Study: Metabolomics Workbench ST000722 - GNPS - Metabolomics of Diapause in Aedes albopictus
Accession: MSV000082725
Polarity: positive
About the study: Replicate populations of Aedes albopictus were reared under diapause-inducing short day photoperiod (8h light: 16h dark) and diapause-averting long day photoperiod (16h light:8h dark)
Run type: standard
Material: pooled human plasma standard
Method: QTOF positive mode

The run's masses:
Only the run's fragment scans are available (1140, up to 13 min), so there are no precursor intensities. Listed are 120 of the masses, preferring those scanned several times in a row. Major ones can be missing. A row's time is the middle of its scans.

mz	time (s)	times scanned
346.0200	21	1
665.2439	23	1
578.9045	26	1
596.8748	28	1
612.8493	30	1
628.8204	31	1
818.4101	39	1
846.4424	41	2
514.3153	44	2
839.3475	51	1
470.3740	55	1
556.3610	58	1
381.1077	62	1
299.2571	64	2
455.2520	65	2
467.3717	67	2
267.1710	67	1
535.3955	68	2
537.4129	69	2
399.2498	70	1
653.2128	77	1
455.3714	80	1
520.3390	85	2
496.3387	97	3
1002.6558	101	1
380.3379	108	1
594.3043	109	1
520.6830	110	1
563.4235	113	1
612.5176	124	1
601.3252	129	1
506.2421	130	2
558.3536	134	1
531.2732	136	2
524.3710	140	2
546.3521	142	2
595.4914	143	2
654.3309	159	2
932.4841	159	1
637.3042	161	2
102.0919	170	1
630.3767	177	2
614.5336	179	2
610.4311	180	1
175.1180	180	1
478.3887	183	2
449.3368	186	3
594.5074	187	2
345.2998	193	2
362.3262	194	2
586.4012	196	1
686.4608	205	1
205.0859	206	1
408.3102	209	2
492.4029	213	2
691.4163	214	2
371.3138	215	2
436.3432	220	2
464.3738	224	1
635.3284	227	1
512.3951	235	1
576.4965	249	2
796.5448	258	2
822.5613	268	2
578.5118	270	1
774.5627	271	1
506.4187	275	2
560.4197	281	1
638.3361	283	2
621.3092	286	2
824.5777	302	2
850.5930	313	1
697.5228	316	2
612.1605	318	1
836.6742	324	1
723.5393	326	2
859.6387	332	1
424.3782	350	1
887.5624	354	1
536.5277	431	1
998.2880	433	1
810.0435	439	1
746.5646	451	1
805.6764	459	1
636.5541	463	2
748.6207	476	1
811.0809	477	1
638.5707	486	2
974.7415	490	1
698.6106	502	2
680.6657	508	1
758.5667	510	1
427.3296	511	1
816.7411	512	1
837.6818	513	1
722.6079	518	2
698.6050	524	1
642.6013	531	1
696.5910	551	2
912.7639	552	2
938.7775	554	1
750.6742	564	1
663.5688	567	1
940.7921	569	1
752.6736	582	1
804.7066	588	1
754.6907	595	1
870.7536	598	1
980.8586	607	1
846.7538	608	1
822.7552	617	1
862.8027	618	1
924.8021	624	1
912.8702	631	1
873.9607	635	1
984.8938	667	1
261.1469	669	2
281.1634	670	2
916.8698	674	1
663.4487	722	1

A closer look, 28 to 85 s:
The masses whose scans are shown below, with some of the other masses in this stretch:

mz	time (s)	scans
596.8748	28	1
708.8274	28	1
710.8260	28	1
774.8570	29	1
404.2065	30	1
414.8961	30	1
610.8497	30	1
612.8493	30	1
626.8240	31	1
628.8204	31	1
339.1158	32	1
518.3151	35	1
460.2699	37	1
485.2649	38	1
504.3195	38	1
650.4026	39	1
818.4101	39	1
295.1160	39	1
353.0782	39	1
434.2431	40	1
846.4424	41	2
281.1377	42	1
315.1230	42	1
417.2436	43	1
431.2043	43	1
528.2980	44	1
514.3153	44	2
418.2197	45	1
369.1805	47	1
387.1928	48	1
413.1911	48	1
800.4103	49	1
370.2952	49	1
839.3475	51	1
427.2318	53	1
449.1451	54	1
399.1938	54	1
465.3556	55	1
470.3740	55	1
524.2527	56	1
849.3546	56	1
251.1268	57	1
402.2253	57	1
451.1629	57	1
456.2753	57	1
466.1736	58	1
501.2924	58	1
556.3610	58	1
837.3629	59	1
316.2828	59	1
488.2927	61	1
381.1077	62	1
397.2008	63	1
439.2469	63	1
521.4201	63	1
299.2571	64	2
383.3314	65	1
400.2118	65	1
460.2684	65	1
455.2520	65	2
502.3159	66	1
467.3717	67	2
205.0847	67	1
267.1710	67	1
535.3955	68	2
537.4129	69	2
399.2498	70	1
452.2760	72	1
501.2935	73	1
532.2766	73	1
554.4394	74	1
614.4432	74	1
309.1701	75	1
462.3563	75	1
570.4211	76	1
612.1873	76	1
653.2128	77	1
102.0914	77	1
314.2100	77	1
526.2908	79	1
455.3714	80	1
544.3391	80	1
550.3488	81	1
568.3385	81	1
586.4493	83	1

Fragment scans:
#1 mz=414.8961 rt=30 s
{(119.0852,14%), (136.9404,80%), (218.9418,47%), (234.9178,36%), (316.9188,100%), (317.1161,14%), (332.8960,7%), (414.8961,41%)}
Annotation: Likely inorganic or metal-containing ion. Confidence 0.80.

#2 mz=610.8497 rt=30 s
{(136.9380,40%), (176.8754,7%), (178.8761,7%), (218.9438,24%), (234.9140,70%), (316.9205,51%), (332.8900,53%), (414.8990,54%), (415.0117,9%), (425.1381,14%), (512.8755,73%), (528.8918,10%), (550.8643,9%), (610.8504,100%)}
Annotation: Likely inorganic or metal-containing ion. Confidence 0.80.

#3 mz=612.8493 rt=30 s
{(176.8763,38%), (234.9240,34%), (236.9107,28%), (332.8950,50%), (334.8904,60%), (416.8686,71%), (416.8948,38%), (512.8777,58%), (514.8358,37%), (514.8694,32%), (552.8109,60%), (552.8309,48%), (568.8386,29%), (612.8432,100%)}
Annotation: Likely inorganic or metal-containing ion. This scan alone may not settle the call. Confidence 0.78.

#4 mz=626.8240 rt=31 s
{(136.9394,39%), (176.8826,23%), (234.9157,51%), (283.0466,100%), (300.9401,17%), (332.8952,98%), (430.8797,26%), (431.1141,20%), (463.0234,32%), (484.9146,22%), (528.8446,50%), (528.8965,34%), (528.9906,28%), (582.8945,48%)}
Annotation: Likely inorganic or metal-containing ion. This scan alone may not settle the call. Confidence 0.51.

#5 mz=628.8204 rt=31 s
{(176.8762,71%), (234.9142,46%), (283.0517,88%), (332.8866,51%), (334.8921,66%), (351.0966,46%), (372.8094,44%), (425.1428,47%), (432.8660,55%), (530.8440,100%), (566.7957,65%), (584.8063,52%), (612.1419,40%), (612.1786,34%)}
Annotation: Likely inorganic or metal-containing ion. This scan alone may not settle the call. Confidence 0.52.

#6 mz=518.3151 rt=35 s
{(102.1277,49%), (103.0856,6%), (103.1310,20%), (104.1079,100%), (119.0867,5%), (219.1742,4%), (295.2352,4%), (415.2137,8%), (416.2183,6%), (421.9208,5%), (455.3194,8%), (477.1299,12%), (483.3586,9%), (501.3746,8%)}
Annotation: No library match. No formula scored well. Low-mass fragments fit 104.1079 C5H14NO+, 103.0856 C4H11N2O+, 102.1277 C6H16N+. Possible markers: 104.1079 (choline).

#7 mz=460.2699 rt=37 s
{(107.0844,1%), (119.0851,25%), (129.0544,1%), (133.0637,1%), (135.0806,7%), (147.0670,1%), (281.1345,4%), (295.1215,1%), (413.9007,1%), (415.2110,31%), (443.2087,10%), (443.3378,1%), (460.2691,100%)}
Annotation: Tentative composition C26H38NO6+. Confidence 0.59.
Peak formulas, by exact mass: 119.0851 C9H11+; 135.0806 C9H11O+; 415.2110 C24H31O6+ (loss of C2H7N); 460.2691 C26H38NO6+ (precursor)

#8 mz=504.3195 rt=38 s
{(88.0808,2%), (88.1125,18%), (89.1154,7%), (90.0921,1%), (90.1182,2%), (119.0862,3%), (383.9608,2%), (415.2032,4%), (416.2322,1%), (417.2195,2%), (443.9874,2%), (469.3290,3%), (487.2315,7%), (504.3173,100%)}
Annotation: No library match. No formula scored well. Low-mass fragments fit 119.0862 C9H11+, 90.0921 C4H12NO+, 88.1125 C5H14N+.

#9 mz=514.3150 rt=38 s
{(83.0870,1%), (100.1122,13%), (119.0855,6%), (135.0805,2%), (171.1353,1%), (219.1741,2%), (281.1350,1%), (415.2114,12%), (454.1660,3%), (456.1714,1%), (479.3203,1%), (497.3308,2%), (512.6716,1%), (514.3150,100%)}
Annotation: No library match. No formula scored well. Low-mass fragments fit 119.0855 C9H11+, 100.1122 C6H14N+.

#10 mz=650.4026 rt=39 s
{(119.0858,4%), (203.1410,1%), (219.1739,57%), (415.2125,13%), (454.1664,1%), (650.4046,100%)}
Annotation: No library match. Ranked ion formulas (unconfirmed): C37H57NNaO7+ 0.10. Low-mass fragments fit 119.0858 C9H11+.

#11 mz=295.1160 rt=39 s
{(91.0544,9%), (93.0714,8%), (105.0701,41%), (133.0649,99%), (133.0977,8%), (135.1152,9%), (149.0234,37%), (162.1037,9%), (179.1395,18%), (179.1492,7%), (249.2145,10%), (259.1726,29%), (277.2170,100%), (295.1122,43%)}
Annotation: Tentative composition C15H19O6+. This scan alone may not settle the call. Confidence 0.74.
Peak formulas, by exact mass: 91.0544 C7H7+; 105.0701 C8H9+; 133.0649 C9H9O+; 149.0234 C8H5O3+

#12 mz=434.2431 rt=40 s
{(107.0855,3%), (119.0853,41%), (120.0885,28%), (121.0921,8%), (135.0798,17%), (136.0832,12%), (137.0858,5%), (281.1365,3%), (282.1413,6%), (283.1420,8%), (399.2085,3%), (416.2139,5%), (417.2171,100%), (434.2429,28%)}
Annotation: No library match. Ranked ion formulas (unconfirmed): C26H32N3O3+ 0.88. Top candidate: [M+H]+ of C26H31N3O3. Assuming C26H32N3O3+: peaks explained: 417.2171 C26H29N2O3+, 283.1420 C17H19N2O2+, 135.0798 C9H11O+, 119.0853 C9H11+. Neutral losses: NH3 to 417.2171.

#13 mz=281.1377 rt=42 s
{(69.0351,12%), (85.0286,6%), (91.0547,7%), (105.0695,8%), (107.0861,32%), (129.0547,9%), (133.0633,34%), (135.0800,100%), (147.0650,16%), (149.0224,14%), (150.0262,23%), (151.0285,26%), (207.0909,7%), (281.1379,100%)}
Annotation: Ion C15H21O5+, likely [M+H]+ of C15H20O5; structure open. Confidence 0.75.
Peak formulas, by exact mass: 85.0286 C4H5O2+; 91.0547 C7H7+; 105.0695 C8H9+; 107.0861 C8H11+; 129.0547 C6H9O3+; 135.0800 C9H11O+; 147.0650 C6H11O4+; 149.0224 C8H5O3+; 281.1379 C15H21O5+ (precursor)

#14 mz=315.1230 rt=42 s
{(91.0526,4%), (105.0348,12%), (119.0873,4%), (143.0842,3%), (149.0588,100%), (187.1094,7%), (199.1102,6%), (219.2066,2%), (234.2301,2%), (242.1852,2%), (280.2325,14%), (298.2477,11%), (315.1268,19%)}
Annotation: [M+H]+ of C18H18O5; best candidate, uncertain: Diethylene glycol dibenzoate, O=C(OCCOCCOC(=O)c1ccccc1)c1ccccc1. This scan alone may not settle the call. Confidence 0.60.
Possible structures for C18H18O5 [M+H]+ (probability): Diethylene glycol dibenzoate, O=C(OCCOCCOC(=O)c1ccccc1)c1ccccc1: 60%; none of these: 40%
Peak formulas, by exact mass: 149.0588 C9H9O2+

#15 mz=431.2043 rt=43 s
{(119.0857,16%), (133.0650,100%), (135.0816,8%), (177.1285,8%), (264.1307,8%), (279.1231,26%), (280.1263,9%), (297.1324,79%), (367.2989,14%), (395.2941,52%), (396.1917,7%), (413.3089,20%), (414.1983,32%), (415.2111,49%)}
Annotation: Tentative composition C24H31O7+. This scan alone may not settle the call. Confidence 0.53.
Peak formulas, by exact mass: 119.0857 C9H11+; 133.0650 C9H9O+; 177.1285 C12H17O+; 279.1231 C15H19O5+; 297.1324 C15H21O6+

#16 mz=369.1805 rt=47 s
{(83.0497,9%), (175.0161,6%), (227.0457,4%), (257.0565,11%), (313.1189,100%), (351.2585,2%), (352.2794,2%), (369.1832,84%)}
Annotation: Tentative composition C21H25N2O4+. Confidence 0.73.
Peak formulas, by exact mass: 83.0497 C5H7O+; 227.0457 C12H7N2O3+; 257.0565 C13H9N2O4+; 313.1189 C17H17N2O4+ (loss of C4H8); 369.1832 C21H25N2O4+ (precursor)

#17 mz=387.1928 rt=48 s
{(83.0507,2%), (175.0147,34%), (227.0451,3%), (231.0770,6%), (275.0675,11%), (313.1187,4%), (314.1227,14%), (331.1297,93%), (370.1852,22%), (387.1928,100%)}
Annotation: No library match. Ranked ion formulas (unconfirmed): C19H32O6P+ 0.24. Neutral losses: C4H8 to 331.1297.

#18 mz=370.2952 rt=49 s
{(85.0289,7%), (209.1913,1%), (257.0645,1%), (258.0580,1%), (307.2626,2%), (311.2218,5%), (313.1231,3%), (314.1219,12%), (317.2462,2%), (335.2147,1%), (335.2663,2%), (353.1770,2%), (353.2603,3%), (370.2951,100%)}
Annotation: Ion formula C21H40NO4+; adduct and structure open.

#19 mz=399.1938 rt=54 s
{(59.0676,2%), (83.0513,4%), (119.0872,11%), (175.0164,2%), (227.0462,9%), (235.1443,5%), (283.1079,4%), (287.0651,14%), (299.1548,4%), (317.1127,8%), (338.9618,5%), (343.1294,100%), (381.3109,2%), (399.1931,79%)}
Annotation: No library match. Ranked ion formulas (unconfirmed): C22H27N2O5+ 0.13.

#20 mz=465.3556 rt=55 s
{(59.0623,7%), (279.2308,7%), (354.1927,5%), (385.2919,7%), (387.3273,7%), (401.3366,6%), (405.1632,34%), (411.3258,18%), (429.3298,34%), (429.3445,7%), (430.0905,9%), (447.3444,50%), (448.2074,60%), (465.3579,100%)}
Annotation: Tentative composition C28H49O5+. This scan alone may not settle the call.

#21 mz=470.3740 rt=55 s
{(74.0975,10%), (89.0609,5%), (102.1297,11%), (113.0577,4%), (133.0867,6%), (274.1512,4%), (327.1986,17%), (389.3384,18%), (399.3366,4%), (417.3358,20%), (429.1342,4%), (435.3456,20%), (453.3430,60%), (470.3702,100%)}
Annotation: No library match. No formula scored well. Low-mass fragments fit 133.0867 C6H13O3+, 74.0975 C4H12N+.

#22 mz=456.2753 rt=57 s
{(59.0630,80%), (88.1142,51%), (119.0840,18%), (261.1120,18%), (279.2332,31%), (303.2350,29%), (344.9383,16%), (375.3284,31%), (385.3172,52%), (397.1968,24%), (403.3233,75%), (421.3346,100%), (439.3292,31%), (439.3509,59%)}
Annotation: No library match. No formula scored well.

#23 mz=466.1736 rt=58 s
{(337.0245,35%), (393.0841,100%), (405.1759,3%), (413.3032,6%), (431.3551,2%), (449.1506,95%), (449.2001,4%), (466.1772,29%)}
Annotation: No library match. Ranked ion formulas (unconfirmed): C28H24N3O4+ 0.29; C19H32NO10S+ 0.19.

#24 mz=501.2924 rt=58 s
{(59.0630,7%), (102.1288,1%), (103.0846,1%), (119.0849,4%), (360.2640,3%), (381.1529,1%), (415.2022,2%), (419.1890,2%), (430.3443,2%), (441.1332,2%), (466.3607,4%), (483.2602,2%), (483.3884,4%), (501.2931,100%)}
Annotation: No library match. No formula scored well. Low-mass fragments fit 119.0849 C9H11+, 102.1288 C6H16N+.

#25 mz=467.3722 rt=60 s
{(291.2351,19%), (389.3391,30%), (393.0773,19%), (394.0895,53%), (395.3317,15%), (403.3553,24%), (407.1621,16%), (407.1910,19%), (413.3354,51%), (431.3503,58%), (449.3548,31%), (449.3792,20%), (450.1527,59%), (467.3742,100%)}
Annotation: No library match. No formula scored well. Neutral losses: 2 H2O to 431.3503, CH2O2 + H2O to 403.3553.

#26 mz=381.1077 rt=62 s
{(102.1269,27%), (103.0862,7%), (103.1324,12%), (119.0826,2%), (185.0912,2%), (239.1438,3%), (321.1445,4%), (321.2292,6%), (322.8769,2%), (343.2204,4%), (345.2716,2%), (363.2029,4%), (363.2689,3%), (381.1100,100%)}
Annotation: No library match. No formula scored well. Low-mass fragments fit 103.0862 C4H11N2O+, 102.1269 C6H16N+.

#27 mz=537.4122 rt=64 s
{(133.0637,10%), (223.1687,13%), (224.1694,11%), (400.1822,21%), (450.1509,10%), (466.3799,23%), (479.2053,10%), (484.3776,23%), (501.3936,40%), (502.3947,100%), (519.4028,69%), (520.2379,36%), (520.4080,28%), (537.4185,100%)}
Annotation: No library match. No formula scored well. Neutral losses: H2O to 519.4028, 2 H2O to 501.3936.

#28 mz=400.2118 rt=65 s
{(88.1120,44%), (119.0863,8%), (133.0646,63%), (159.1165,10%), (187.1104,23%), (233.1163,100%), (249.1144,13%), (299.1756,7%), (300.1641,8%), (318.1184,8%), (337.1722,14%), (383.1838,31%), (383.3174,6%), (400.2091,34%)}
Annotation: Tentative composition C23H30NO5+. Confidence 0.72.
Peak formulas, by exact mass: 119.0863 C9H11+; 133.0646 C9H9O+; 159.1165 C12H15+; 187.1104 C13H15O+; 233.1163 C14H17O3+; 249.1144 C17H15NO+•; 383.1838 C23H27O5+ (loss of NH3); 400.2091 C23H30NO5+ (precursor)

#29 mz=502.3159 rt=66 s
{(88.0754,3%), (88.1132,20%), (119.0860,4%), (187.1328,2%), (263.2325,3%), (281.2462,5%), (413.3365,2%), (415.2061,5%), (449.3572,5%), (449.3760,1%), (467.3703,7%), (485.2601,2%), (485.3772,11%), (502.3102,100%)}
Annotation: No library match. No formula scored well. Low-mass fragments fit 119.0860 C9H11+, 88.0754 C4H10NO+.

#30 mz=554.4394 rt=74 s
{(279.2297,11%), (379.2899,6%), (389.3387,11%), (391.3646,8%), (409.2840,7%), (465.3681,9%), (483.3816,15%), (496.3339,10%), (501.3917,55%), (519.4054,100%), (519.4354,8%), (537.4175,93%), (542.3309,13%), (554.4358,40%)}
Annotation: Tentative composition C32H60NO6+. Confidence 0.59.
Possible structures for C32H56O6 [M+NH4]+ (probability): 2,3-bis(2-oxotetradecyl)but-2-enedioic acid, CCCCCCCCCCCCC(=O)CC(C(=O)O)=C(CC(=O)CCCCCCCCCCCC)C(=O)O: 6%; CCCCCCC1CC(C2CCC(C(=O)O)C(O)C2)C(CCCCCC)CC1C1CCC(C(=O)O)C(O)C1: 4%; none of these: 90%
Peak formulas, by exact mass: 279.2297 C18H31O2+; 389.3387 C26H45O2+; 483.3816 C32H51O3+; 501.3917 C32H53O4+ (loss of 2 H2O + NH3); 519.4054 C32H55O5+ (loss of H2O + NH3); 537.4175 C32H57O6+ (loss of NH3); 554.4358 C32H60NO6+ (precursor)

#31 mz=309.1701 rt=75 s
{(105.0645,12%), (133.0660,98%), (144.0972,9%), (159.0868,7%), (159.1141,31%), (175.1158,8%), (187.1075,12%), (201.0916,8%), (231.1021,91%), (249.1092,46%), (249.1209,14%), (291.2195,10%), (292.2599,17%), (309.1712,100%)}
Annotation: Tentative composition C17H25O5+. This scan alone may not settle the call.

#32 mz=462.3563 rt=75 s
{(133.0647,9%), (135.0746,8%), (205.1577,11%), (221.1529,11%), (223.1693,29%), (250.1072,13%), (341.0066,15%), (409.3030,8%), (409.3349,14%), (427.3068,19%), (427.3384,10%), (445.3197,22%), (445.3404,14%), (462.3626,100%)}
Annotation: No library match. Ranked ion formulas (unconfirmed): C28H48NO4+ 0.52. Top candidate: [M+H]+ of C28H47NO4. Assuming C28H48NO4+: assigned ions: 250.1072 C13H16NO4+, 223.1693 C14H23O2+, 221.1529 C14H21O2+, 205.1577 C14H21O+, 133.0647 C9H9O+.

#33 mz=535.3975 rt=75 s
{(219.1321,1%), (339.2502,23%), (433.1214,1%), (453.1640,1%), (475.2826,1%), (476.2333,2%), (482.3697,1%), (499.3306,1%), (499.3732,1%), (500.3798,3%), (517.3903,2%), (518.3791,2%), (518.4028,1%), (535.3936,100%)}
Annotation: Ion C30H56NaO6+, likely [M+Na]+ of C30H56O6; structure open. This ion alone may not settle the call. Confidence 0.72.
Peak formulas, by exact mass: 339.2502 C18H36NaO4+; 535.3936 C30H56NaO6+ (precursor)

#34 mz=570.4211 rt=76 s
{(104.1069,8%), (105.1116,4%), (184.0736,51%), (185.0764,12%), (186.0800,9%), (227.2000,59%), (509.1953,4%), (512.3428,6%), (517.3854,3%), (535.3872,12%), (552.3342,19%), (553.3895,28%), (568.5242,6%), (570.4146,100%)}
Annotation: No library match. No formula scored well. Neutral losses: H2O + NH3 to 535.3872. Low-mass fragments fit 104.1069 C5H14NO+.

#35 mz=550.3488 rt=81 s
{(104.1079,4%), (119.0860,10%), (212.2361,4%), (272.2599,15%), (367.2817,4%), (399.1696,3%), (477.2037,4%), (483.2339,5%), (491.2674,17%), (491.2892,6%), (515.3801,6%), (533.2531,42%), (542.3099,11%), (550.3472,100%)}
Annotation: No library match. No formula scored well. Low-mass fragments fit 119.0860 C9H11+, 104.1079 C5H14NO+.

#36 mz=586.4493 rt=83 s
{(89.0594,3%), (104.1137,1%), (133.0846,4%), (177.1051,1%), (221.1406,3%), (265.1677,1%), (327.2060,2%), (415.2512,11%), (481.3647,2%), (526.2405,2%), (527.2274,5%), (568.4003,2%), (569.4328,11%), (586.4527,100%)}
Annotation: Ion formula C29H64NO10+; adduct and structure open. This scan alone may not settle the call.

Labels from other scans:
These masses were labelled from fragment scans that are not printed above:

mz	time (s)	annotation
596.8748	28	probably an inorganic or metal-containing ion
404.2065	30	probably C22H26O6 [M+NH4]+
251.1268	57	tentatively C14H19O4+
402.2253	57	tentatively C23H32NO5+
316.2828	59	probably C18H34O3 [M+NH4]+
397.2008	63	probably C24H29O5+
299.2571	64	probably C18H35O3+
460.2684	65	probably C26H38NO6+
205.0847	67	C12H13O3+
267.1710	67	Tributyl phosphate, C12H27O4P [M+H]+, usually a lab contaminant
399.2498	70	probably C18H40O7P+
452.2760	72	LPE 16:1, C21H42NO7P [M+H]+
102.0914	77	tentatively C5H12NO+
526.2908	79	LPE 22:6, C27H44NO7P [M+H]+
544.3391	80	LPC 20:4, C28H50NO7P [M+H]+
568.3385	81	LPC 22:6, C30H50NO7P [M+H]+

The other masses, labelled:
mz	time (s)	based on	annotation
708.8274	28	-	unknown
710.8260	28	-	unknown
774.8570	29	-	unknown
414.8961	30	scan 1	probably an inorganic or metal-containing ion
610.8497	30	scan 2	probably an inorganic or metal-containing ion
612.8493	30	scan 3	probably an inorganic or metal-containing ion
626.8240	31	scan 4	probably an inorganic or metal-containing ion
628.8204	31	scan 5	probably an inorganic or metal-containing ion
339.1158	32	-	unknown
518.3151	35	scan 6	unknown
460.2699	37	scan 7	tentatively C26H38NO6+
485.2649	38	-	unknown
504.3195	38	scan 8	unknown
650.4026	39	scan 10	unknown
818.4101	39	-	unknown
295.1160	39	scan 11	tentatively C15H19O6+
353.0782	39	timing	probably [M+K]+ of the molecule that gives 315.1230 (tentatively Diethylene glycol dibenzoate), usually a lab contaminant
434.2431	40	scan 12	unknown
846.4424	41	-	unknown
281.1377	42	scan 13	probably C15H20O5 [M+H]+
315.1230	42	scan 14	tentatively Diethylene glycol dibenzoate, C18H18O5 [M+H]+, usually a lab contaminant
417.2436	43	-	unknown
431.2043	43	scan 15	tentatively C24H31O7+
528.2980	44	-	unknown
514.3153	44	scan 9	unknown
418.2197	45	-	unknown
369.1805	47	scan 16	tentatively C21H25N2O4+
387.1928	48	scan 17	unknown
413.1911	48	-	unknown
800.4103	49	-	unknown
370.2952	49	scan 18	probably C21H40NO4+
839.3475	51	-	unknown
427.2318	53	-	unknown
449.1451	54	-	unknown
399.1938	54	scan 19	unknown
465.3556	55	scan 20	tentatively C28H49O5+
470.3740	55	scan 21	unknown
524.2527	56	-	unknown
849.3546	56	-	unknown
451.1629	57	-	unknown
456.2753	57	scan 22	unknown
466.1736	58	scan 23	unknown
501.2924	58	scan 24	unknown
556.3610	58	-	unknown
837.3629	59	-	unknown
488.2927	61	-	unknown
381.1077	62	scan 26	unknown
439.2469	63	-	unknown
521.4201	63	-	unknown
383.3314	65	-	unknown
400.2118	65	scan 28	tentatively C23H30NO5+
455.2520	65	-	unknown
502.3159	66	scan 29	unknown
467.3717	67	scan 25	unknown
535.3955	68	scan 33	probably C30H56O6 [M+Na]+
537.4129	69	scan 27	unknown
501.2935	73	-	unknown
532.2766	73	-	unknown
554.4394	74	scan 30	tentatively C32H60NO6+
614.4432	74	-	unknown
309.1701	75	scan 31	tentatively C17H25O5+
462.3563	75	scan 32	unknown
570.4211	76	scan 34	unknown
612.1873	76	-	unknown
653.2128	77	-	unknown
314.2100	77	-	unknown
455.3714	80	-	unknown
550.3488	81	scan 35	unknown
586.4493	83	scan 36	probably C29H64NO10+

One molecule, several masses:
- At 42 s, 2 masses probably come from one molecule, tentatively Diethylene glycol dibenzoate (C18H18O5), usually a lab contaminant: 315.1230 [M+H]+ and 353.0782 [M+K]+.